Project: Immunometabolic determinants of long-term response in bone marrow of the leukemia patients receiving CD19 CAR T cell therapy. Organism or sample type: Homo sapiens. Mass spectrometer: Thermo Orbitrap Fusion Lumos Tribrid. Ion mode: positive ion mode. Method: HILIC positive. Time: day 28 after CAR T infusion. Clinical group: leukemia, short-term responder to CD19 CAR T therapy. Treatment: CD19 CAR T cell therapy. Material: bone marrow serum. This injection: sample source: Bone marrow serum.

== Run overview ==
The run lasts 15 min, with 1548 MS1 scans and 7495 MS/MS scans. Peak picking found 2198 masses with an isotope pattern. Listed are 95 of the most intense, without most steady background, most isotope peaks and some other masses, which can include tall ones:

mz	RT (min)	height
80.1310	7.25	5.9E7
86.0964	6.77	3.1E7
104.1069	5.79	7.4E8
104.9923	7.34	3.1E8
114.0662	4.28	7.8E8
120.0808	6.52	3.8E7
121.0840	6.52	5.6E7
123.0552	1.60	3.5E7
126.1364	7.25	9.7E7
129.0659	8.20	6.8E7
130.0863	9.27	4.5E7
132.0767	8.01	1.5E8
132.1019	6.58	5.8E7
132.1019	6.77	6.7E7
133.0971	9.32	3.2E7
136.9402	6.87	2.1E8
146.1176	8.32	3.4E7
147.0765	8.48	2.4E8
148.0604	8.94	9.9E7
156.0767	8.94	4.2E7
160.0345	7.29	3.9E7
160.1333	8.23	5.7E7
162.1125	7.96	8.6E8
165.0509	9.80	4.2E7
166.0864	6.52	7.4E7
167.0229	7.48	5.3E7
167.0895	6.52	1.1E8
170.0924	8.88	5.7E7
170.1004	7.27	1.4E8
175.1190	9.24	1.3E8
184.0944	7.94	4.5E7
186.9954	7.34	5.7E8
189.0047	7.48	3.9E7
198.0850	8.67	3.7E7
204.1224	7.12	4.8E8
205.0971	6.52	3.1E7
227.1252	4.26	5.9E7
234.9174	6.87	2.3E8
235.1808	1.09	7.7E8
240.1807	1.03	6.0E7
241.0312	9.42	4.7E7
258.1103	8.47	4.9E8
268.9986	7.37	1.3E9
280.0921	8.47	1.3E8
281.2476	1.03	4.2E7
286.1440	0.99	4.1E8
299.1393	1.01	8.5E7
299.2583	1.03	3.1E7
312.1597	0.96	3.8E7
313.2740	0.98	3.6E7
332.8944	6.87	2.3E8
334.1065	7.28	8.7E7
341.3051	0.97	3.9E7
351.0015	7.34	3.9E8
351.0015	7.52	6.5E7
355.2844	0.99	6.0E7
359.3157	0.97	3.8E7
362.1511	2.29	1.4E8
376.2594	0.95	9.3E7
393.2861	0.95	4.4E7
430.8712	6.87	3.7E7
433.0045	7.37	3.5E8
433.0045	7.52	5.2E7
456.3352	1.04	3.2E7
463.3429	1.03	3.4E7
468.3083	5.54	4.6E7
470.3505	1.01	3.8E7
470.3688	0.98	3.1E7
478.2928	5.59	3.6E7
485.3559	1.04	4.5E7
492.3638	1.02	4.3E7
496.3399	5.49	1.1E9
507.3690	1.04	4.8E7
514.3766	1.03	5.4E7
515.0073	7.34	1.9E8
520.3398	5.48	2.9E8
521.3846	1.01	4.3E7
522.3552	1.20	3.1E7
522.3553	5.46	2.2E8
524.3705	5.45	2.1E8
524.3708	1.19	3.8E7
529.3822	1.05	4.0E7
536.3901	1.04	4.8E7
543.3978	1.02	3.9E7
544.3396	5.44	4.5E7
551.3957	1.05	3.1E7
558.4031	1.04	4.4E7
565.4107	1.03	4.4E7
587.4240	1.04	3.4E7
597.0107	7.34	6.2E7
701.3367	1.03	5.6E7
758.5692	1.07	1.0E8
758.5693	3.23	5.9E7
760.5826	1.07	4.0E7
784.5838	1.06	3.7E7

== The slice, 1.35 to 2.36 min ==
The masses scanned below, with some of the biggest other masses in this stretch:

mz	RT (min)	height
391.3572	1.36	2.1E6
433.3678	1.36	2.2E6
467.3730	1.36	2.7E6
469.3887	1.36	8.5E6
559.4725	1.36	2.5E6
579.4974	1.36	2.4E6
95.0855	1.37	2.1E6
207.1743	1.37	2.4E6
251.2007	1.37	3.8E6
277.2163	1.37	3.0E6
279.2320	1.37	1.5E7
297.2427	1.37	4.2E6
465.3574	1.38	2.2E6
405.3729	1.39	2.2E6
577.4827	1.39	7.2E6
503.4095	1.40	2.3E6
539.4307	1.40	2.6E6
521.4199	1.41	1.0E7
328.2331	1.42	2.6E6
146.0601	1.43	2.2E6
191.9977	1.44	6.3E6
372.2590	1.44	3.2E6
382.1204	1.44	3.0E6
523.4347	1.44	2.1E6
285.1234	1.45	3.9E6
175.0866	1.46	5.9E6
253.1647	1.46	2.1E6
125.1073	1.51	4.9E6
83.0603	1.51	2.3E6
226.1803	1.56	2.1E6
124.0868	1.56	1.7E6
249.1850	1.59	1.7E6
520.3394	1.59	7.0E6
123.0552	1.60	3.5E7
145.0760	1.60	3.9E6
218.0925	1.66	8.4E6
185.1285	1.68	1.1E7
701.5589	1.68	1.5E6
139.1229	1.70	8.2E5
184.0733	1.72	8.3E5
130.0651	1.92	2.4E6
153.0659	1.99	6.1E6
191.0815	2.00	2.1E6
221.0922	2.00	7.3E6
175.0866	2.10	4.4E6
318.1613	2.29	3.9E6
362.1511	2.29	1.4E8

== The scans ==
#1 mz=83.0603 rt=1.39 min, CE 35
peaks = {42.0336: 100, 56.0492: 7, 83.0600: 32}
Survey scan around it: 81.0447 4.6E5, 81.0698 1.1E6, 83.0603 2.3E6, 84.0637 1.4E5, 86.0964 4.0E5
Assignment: Ion formula C4H7N2+; adduct and structure open. (p = 0.99).
Fragment ions: 83.0600 C4H7N2+ precursor | 56.0492 C3H6N+ (loss of HCN) | 42.0336 C2H4N+ (loss of C2H3N)

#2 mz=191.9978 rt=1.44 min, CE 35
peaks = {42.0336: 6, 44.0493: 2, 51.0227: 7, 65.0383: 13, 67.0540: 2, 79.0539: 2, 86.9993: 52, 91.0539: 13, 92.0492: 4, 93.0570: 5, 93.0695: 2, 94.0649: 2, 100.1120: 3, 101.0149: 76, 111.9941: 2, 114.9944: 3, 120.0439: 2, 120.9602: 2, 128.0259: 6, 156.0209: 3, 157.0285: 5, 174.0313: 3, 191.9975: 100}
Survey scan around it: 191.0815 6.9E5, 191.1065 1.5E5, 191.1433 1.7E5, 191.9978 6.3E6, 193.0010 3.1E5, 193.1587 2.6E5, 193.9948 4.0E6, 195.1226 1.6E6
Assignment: Ion formula C7H8Cl2NO+; adduct and structure open. (p = 0.99).
Fragment ions: 191.9975 C7H8Cl2NO+ precursor | 128.0259 C6H7ClN+ (loss of CHClO) | 101.0149 C5H6Cl+ (loss of C2H2ClNO) | 92.0492 C6H6N+ (loss of CH2Cl2O) | 91.0539 C7H7+ (loss of HCl2NO) | 86.9993 C4H4Cl+ (loss of C3H4ClNO) | 65.0383 C5H5+ (loss of C2H3Cl2NO) | 51.0227 C4H3+ (loss of C3H5Cl2NO) | 42.0336 C2H4N+ (loss of C5H4Cl2O)

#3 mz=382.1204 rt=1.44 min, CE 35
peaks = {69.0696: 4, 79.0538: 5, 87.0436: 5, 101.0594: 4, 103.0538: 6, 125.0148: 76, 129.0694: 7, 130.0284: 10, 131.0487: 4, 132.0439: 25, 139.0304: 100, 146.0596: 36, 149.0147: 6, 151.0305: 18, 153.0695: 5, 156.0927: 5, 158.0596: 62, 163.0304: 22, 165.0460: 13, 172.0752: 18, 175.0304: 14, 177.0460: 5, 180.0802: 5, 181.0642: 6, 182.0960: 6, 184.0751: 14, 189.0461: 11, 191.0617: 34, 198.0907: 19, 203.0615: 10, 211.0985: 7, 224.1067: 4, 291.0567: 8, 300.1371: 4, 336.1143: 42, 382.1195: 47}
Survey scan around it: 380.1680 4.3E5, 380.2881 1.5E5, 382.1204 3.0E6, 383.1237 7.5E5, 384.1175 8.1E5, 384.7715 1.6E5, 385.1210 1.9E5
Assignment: Ion formula probably C22H21ClNO3+. (p = 0.55).
Fragment ions: 382.1195 C22H21ClNO3+ precursor | 336.1143 C21H19ClNO+ (loss of CH2O2) | 291.0567 C19H12ClO+ (loss of C3H9NO2) | 203.0615 C13H12Cl+ (loss of C9H9NO3) | 198.0907 C13H12NO+ (loss of C9H9ClO2) | 191.0617 C12H12Cl+ (loss of C10H9NO3) | 189.0461 C12H10Cl+ (loss of C10H11NO3) | 184.0751 C12H10NO+ (loss of C10H11ClO2) | 182.0960 C13H12N+ | 181.0642 C13H9O+ | 180.0802 C13H10N+ | 177.0460 C11H10Cl+ | 175.0304 C11H8Cl+ | 172.0752 C11H10NO+ | 165.0460 C10H10Cl+ | 163.0304 C10H8Cl+ | 158.0596 C10H8NO+ | 153.0695 C12H9+ | 151.0305 C9H8Cl+ | 149.0147 C9H6Cl+ | 146.0596 C9H8NO+ | 139.0304 C8H8Cl+ | 132.0439 C8H6NO+ | 129.0694 C10H9+ | 125.0148 C7H6Cl+ | 103.0538 C8H7+ | 87.0436 C4H7O2+ | 79.0538 C6H7+ | 69.0696 C5H9+

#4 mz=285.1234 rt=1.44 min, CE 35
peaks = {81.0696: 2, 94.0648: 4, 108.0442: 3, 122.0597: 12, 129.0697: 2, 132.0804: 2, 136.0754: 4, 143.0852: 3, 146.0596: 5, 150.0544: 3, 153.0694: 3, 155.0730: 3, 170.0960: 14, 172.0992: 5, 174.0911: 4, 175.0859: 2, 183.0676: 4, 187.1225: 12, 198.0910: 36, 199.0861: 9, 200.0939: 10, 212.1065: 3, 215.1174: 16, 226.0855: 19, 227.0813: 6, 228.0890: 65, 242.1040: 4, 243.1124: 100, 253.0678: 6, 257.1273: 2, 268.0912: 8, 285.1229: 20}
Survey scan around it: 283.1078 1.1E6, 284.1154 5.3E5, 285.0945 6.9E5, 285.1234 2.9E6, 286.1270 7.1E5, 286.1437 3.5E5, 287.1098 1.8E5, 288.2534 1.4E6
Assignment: C16H17N2O3+; most likely C16H16N2O3 as [M+H]+. No structure assigned. (p = 0.81).
Fragment ions: 285.1229 C16H17N2O3+ precursor | 243.1124 C14H15N2O2+ (loss of C2H2O) | 228.0890 C13H12N2O2+• | 227.0813 C13H11N2O2+ (loss of C3H6O) | 226.0855 C14H12NO2+ (loss of C2H5NO) | 215.1174 C13H15N2O+ (loss of C3H2O2) | 199.0861 C12H11N2O+ (loss of C4H6O2) | 198.0910 C13H12NO+ (loss of C3H5NO2) | 187.1225 C12H15N2+ (loss of C4H2O3) | 170.0960 C12H12N+ (loss of C4H5NO3) | 146.0596 C9H8NO+ (loss of C7H9NO2) | 136.0754 C8H10NO+ (loss of C8H7NO2) | 122.0597 C7H8NO+ (loss of C9H9NO2) | 94.0648 C6H8N+ (loss of C10H9NO3)

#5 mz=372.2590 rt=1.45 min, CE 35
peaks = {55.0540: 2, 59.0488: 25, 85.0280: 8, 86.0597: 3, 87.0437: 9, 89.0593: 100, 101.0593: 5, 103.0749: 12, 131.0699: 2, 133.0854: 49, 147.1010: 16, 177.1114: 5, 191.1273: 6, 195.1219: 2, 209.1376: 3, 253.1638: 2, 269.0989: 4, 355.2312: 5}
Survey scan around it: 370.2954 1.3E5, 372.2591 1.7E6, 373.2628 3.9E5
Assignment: C16H38NO8+; most likely C16H34O8 as [M+NH4]+. No structure assigned. (p = 0.98). Class: Organooxygen compounds.
Ranked candidates for C16H34O8 [M+NH4]+: COCCOCCOCCOCCOCCOCCOCCOC, p=0.08 | CC(O)COC(C)COCCOCCOCCOCCOCCO (in silico), p=0.06 | OCCCOCCOCCOCCOCCOCCOCCCO, p=0.04 | something else, p=0.82
Fragment ions: 355.2312 C16H35O8+ (loss of NH3) | 191.1273 C9H19O4+ | 177.1114 C8H17O4+ | 147.1010 C7H15O3+ | 133.0854 C6H13O3+ | 103.0749 C5H11O2+ | 101.0593 C5H9O2+ | 89.0593 C4H9O2+ | 87.0437 C4H7O2+ | 85.0280 C4H5O2+ | 59.0488 C3H7O+

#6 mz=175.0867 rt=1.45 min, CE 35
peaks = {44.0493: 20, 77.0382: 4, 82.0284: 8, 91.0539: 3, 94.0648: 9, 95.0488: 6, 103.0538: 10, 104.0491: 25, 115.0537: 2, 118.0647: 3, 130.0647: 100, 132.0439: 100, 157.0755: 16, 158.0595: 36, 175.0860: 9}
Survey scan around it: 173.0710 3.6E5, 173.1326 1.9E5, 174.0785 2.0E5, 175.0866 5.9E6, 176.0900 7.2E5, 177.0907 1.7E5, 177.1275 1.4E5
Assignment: Ion formula C10H11N2O+; adduct and structure open. May be an in-source fragment. (p = 1.00).
Fragment ions: 175.0860 C10H11N2O+ precursor | 158.0595 C10H8NO+ (loss of NH3) | 157.0755 C10H9N2+ (loss of H2O) | 132.0439 C8H6NO+ (loss of C2H5N) | 130.0647 C9H8N+ (loss of CH3NO) | 104.0491 C7H6N+ (loss of C3H5NO) | 103.0538 C8H7+ (loss of C2H4N2O) | 95.0488 C6H7O+ (loss of C4H4N2) | 94.0648 C6H8N+ (loss of C4H3NO) | 82.0284 C4H4NO+ (loss of C6H7N) | 77.0382 C6H5+ (loss of C4H6N2O) | 44.0493 C2H6N+ (loss of C8H5NO)

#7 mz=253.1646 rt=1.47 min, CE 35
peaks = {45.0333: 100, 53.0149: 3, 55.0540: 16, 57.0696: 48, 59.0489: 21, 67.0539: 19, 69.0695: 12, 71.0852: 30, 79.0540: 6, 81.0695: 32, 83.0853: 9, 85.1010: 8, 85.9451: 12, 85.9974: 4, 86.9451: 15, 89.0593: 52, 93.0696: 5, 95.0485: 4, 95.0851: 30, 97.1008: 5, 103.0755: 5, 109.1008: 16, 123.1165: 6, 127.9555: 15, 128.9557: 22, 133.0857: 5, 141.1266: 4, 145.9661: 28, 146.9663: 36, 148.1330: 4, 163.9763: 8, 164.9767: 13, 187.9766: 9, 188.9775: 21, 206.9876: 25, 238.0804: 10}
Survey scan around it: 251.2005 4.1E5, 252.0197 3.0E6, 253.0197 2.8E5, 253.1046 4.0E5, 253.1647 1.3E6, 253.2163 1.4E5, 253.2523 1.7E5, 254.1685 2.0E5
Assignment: C11H25O6+; most likely C11H24O6 as [M+H]+. No structure assigned. (p = 0.97). Class: Organooxygen compounds.
Fragment ions: 133.0857 C6H13O3+ (loss of C5H12O3) | 123.1165 C9H15+ | 109.1008 C8H13+ | 103.0755 C5H11O2+ (loss of C6H14O4) | 97.1008 C7H13+ | 95.0851 C7H11+ | 95.0485 C6H7O+ | 93.0696 C7H9+ | 89.0593 C4H9O2+ (loss of C7H16O4) | 85.1010 C6H13+ (loss of C5H12O6) | 83.0853 C6H11+ | 81.0695 C6H9+ | 79.0540 C6H7+ | 71.0852 C5H11+ (loss of C6H14O6) | 69.0695 C5H9+ | 67.0539 C5H7+ | 59.0489 C3H7O+ (loss of C8H18O5) | 57.0696 C4H9+ (loss of C7H16O6) | 55.0540 C4H7+ | 45.0333 C2H5O+

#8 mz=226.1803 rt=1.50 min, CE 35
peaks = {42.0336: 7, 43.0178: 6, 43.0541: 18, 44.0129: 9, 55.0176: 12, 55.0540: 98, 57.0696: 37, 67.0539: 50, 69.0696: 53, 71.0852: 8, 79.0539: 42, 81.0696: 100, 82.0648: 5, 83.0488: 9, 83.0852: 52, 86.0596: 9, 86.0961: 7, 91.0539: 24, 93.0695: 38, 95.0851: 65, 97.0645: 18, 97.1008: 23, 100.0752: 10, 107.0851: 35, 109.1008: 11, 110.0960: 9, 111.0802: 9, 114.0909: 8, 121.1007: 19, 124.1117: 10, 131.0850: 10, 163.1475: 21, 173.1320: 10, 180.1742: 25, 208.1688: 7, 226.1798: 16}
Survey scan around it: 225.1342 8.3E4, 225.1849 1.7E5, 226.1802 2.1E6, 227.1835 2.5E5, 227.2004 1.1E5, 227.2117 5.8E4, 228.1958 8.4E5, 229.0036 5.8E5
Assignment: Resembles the [M+H-H2O]+ spectrum of FA 13:1;O2 (m/z 227.1642); the precursor differs by +HN -O. Ion formula C13H24NO2+. Suggests O replaced by NH (such as acid to amide). The link is tentative.
Fragment ions: 226.1798 C13H24NO2+ precursor | 180.1742 C12H22N+ (loss of CH2O2) | 163.1475 C12H19+ (loss of CH5NO2) | 124.1117 C8H14N+ (loss of C5H10O2) | 121.1007 C9H13+ (loss of C4H11NO2) | 114.0909 C6H12NO+ (loss of C7H12O) | 111.0802 C7H11O+ (loss of C6H13NO) | 110.0960 C7H12N+ (loss of C6H12O2) | 109.1008 C8H13+ (loss of C5H11NO2) | 107.0851 C8H11+ (loss of C5H13NO2) | 100.0752 C5H10NO+ (loss of C8H14O) | 97.1008 C7H13+ (loss of C6H11NO2) | 97.0645 C6H9O+ (loss of C7H15NO) | 95.0851 C7H11+ (loss of C6H13NO2) | 93.0695 C7H9+ (loss of C6H15NO2) | 83.0852 C6H11+ (loss of C7H13NO2) | 83.0488 C5H7O+ (loss of C8H17NO) | 82.0648 C5H8N+ (loss of C8H16O2) | 81.0696 C6H9+ (loss of C7H15NO2) | 79.0539 C6H7+ (loss of C7H17NO2) | 71.0852 C5H11+ (loss of C8H13NO2) | 69.0696 C5H9+ (loss of C8H15NO2) | 67.0539 C5H7+ (loss of C8H17NO2) | 57.0696 C4H9+ (loss of C9H15NO2) | 55.0540 C4H7+ (loss of C9H17NO2) | 55.0176 C3H3O+ (loss of C10H21NO)

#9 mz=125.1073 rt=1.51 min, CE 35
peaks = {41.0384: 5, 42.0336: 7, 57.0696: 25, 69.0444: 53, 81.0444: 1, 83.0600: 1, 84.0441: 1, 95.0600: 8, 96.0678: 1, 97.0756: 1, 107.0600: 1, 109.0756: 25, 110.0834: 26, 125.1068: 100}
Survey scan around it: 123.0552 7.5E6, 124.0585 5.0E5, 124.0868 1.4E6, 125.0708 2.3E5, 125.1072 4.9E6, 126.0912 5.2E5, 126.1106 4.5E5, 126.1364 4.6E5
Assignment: Ion formula C7H13N2+; adduct and structure open. (p = 1.00). Class: Azoles. May be an in-source fragment.
Fragment ions: 125.1068 C7H13N2+ precursor | 109.0756 C6H9N2+ (loss of CH4) | 95.0600 C5H7N2+ (loss of C2H6) | 69.0444 C3H5N2+ (loss of C4H8) | 57.0696 C4H9+ (loss of C3H4N2) | 42.0336 C2H4N+ (loss of C5H9N) | 41.0384 C3H5+ (loss of C4H8N2)

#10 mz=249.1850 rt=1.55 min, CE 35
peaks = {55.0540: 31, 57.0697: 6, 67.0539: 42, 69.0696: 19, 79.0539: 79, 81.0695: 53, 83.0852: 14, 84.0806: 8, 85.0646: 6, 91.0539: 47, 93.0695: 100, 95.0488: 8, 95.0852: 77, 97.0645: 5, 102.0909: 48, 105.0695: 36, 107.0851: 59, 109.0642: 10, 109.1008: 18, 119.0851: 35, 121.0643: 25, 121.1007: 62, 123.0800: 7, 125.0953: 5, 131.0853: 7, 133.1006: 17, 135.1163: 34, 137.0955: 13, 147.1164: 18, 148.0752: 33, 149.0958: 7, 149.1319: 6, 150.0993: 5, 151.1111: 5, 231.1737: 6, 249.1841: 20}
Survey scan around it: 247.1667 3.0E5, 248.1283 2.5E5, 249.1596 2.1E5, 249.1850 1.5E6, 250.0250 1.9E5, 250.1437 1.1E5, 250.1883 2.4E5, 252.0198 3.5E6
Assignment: Ion formula C16H25O2+; adduct and structure open. (p = 1.00).
Fragment ions: 249.1841 C16H25O2+ precursor | 231.1737 C16H23O+ (loss of H2O) | 151.1111 C10H15O+ (loss of C6H10O) | 149.1319 C11H17+ (loss of C5H8O2) | 149.0958 C10H13O+ (loss of C6H12O) | 147.1164 C11H15+ (loss of C5H10O2) | 137.0955 C9H13O+ (loss of C7H12O) | 135.1163 C10H15+ (loss of C6H10O2) | 133.1006 C10H13+ (loss of C6H12O2) | 131.0853 C10H11+ (loss of C6H14O2) | 125.0953 C8H13O+ (loss of C8H12O) | 123.0800 C8H11O+ (loss of C8H14O) | 121.1007 C9H13+ (loss of C7H12O2) | 121.0643 C8H9O+ (loss of C8H16O) | 119.0851 C9H11+ (loss of C7H14O2) | 109.1008 C8H13+ (loss of C8H12O2) | 109.0642 C7H9O+ (loss of C9H16O) | 107.0851 C8H11+ (loss of C8H14O2) | 105.0695 C8H9+ (loss of C8H16O2) | 97.0645 C6H9O+ (loss of C10H16O) | 95.0852 C7H11+ (loss of C9H14O2) | 95.0488 C6H7O+ (loss of C10H18O) | 93.0695 C7H9+ (loss of C9H16O2) | 91.0539 C7H7+ (loss of C9H18O2) | 85.0646 C5H9O+ (loss of C11H16O) | 83.0852 C6H11+ (loss of C10H14O2) | 81.0695 C6H9+ (loss of C10H16O2) | 79.0539 C6H7+ (loss of C10H18O2) | 69.0696 C5H9+ (loss of C11H16O2) | 67.0539 C5H7+ (loss of C11H18O2) | 57.0697 C4H9+ (loss of C12H16O2) | 55.0540 C4H7+ (loss of C12H18O2)

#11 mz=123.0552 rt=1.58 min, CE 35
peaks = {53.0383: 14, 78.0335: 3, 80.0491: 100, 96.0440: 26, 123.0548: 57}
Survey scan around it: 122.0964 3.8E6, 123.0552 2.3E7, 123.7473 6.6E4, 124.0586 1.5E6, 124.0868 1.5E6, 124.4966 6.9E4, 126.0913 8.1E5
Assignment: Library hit: Nicotinamide; C6H6N2O; [M+H]+; NC(=O)c1cccnc1. (Organoheterocyclic compounds > Pyridines and derivatives).
Fragment ions: 123.0548 C6H7N2O+ precursor | 96.0440 C5H6NO+ (loss of HCN) | 80.0491 C5H6N+ (loss of HNCO) | 78.0335 C5H4N+ (loss of CH3NO) | 53.0383 C4H5+ (loss of C2H2N2O)

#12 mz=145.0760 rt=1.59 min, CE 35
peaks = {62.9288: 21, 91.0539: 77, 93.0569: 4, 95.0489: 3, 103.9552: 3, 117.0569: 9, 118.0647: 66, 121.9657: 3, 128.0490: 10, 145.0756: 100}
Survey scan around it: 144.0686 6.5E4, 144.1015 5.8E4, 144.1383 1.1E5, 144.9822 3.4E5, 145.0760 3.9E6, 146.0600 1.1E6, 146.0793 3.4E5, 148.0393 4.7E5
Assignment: Ion formula C9H9N2+; adduct and structure open. (p = 1.00).
Fragment ions: 145.0756 C9H9N2+ precursor | 128.0490 C9H6N+ (loss of NH3) | 118.0647 C8H8N+ (loss of HCN) | 117.0569 C8H7N+• | 91.0539 C7H7+ (loss of C2H2N2)

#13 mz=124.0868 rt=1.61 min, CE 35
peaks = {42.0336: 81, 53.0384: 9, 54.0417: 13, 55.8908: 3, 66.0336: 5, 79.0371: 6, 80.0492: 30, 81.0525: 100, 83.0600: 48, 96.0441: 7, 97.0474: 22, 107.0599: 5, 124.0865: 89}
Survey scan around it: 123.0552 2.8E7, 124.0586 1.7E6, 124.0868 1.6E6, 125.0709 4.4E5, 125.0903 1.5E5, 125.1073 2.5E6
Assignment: Ion formula C6H10N3+; adduct and structure open. Another ion of the same compound would help confirm this. (p = 0.98) The spectrum may be mixed.
Fragment ions: 124.0865 C6H10N3+ precursor | 107.0599 C6H7N2+ (loss of NH3) | 83.0600 C4H7N2+ (loss of C2H3N) | 80.0492 C5H6N+ (loss of CH4N2) | 66.0336 C4H4N+ (loss of C2H6N2) | 53.0384 C4H5+ (loss of C2H5N3) | 42.0336 C2H4N+ (loss of C4H6N2)

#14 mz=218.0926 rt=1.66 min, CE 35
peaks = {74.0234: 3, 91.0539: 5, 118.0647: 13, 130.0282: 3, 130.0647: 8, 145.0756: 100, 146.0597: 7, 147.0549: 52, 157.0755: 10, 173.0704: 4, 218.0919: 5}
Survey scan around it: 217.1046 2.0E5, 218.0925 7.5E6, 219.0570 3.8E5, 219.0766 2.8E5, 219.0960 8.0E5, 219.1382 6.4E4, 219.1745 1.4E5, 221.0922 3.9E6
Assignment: C11H12N3O2+; most likely C11H11N3O2 as [M+H]+. No structure assigned. (p = 0.86).
Fragment ions: 218.0919 C11H12N3O2+ precursor | 173.0704 C10H9N2O+ (loss of CH3NO) | 157.0755 C10H9N2+ (loss of CH3NO2) | 147.0549 C8H7N2O+ (loss of C3H5NO) | 146.0597 C9H8NO+ (loss of C2H4N2O) | 145.0756 C9H9N2+ (loss of C2H3NO2) | 130.0647 C9H8N+ (loss of C2H4N2O2) | 118.0647 C8H8N+ (loss of C3H4N2O2) | 91.0539 C7H7+ (loss of C4H5N3O2)

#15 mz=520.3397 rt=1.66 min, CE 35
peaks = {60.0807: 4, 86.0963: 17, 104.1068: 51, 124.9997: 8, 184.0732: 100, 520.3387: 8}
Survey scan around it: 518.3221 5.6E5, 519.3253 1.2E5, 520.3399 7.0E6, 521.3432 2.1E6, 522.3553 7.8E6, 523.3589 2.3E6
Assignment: lysophosphatidylcholine; LPC 18:2; C26H50NO7P; [M+H]+.
Fragment ions: 520.3387 C26H51NO7P+ precursor | 184.0732 C5H15NO4P+ | 124.9997 C2H6O4P+ | 104.1068 C5H14NO+ | 86.0963 C5H12N+

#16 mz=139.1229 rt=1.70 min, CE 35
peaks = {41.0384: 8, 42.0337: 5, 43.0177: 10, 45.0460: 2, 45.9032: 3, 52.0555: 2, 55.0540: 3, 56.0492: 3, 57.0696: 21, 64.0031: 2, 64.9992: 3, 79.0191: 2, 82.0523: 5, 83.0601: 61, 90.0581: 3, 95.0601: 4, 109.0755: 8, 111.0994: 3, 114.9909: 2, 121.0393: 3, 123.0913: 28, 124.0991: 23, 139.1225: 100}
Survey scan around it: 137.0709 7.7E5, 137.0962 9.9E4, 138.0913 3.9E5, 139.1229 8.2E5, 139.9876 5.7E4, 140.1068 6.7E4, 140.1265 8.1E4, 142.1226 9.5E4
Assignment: Ion formula C8H15N2+; adduct and structure open. (p = 0.99).
Fragment ions: 139.1225 C8H15N2+ precursor | 123.0913 C7H11N2+ (loss of CH4) | 109.0755 C6H9N2+ (loss of C2H6) | 95.0601 C5H7N2+ (loss of C3H8) | 83.0601 C4H7N2+ (loss of C4H8) | 57.0696 C4H9+ (loss of C4H6N2) | 56.0492 C3H6N+ (loss of C5H9N) | 55.0540 C4H7+ (loss of C4H8N2) | 42.0337 C2H4N+ (loss of C6H11N) | 41.0384 C3H5+ (loss of C5H10N2)

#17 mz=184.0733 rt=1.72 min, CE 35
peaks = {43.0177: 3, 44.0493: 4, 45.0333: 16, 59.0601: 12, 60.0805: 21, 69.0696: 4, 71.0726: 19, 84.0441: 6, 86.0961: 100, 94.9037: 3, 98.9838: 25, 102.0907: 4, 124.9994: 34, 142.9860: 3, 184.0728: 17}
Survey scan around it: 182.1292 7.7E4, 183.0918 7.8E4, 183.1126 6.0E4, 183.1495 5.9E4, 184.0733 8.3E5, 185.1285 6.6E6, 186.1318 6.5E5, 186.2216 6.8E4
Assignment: Neutral formula C5H14NO4P ([M+H]+); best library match Phosphocholine, SMILES C[N+](C)(C)CCOP(=O)([O-])O. Class: Organonitrogen compounds.
Fragment ions: 184.0728 C5H15NO4P+ precursor | 124.9994 C2H6O4P+ (loss of C3H9N) | 98.9838 H4O4P+ (loss of C5H11N) | 86.0961 C5H12N+ (loss of H3PO4) | 60.0805 C3H10N+ protonated trimethylamine | 45.0333 C2H5O+ (loss of C3H10NO3P)

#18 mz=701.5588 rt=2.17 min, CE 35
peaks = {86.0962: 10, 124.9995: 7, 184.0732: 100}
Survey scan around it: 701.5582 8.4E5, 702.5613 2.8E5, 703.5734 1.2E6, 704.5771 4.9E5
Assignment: Lipid SM 34:2;O2 (C39H77N2O6P, [M+H]+); chains and positions are not fixed. (p = 0.97).
Fragment ions: 184.0732 C5H15NO4P+ | 124.9995 C2H6O4P+ | 86.0962 C5H12N+

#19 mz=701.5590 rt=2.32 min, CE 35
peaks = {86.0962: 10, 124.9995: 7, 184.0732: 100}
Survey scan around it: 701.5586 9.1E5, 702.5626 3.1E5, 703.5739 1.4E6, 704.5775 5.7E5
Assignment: Lipid SM 34:2;O2 (C39H77N2O6P, [M+H]+); chains and positions are not fixed. (p = 0.97).
Fragment ions: 184.0732 C5H15NO4P+ | 124.9995 C2H6O4P+ | 86.0962 C5H12N+

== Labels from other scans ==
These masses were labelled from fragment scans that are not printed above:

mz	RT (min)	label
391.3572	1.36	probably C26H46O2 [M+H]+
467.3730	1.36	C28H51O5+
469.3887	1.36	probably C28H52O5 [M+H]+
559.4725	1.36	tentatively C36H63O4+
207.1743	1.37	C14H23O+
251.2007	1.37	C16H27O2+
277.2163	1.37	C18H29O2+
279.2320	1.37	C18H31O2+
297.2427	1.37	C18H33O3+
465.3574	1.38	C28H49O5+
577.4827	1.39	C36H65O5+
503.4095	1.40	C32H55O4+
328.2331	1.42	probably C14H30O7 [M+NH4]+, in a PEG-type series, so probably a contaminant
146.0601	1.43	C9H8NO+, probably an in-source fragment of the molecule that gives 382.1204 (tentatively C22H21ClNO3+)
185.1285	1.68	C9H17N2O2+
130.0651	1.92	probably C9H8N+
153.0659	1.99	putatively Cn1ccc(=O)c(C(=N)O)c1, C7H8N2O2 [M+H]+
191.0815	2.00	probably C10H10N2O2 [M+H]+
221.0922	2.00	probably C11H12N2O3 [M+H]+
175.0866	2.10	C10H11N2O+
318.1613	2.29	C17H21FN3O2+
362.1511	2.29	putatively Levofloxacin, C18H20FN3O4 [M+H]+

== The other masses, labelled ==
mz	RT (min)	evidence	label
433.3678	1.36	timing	probably [M+H-2H2O]+ of the molecule that gives 469.3887 (C28H52O5)
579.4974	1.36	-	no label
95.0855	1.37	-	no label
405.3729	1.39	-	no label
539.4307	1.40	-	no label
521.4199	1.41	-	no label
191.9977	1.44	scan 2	C7H8Cl2NO+
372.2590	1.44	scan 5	probably C16H34O8 [M+NH4]+, in a PEG-type series, so probably a contaminant
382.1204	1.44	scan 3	tentatively C22H21ClNO3+
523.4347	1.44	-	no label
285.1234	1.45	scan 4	probably C16H16N2O3 [M+H]+
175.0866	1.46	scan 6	C10H11N2O+
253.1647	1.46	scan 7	probably C11H24O6 [M+H]+
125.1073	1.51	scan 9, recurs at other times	C7H13N2+ (perhaps background, or a peak's tail)
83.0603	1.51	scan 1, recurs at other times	C4H7N2+ (perhaps background, or a peak's tail)
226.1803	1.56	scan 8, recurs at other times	C13H24NO2+ (perhaps background, or a peak's tail)
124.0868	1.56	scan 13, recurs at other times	probably C6H10N3+ (the spectrum may be mixed) (perhaps background, or a peak's tail)
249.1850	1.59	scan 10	C16H25O2+
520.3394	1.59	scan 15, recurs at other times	LPC 18:2, C26H50NO7P [M+H]+ (perhaps background, or a peak's tail)
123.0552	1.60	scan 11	putatively Nicotinamide, C6H6N2O [M+H]+
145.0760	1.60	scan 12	C9H9N2+
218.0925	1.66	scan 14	probably C11H11N3O2 [M+H]+
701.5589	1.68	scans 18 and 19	SM 34:2;O2, C39H77N2O6P [M+H]+
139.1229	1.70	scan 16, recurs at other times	C8H15N2+ (perhaps background, or a peak's tail)
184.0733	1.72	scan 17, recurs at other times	putatively Phosphocholine, C5H14NO4P [M+H]+ (perhaps background, or a peak's tail)

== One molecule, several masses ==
- At 1.36 min, 2 masses probably come from one molecule, C28H52O5: 469.3887 [M+H]+ and 433.3678 [M+H-2H2O]+.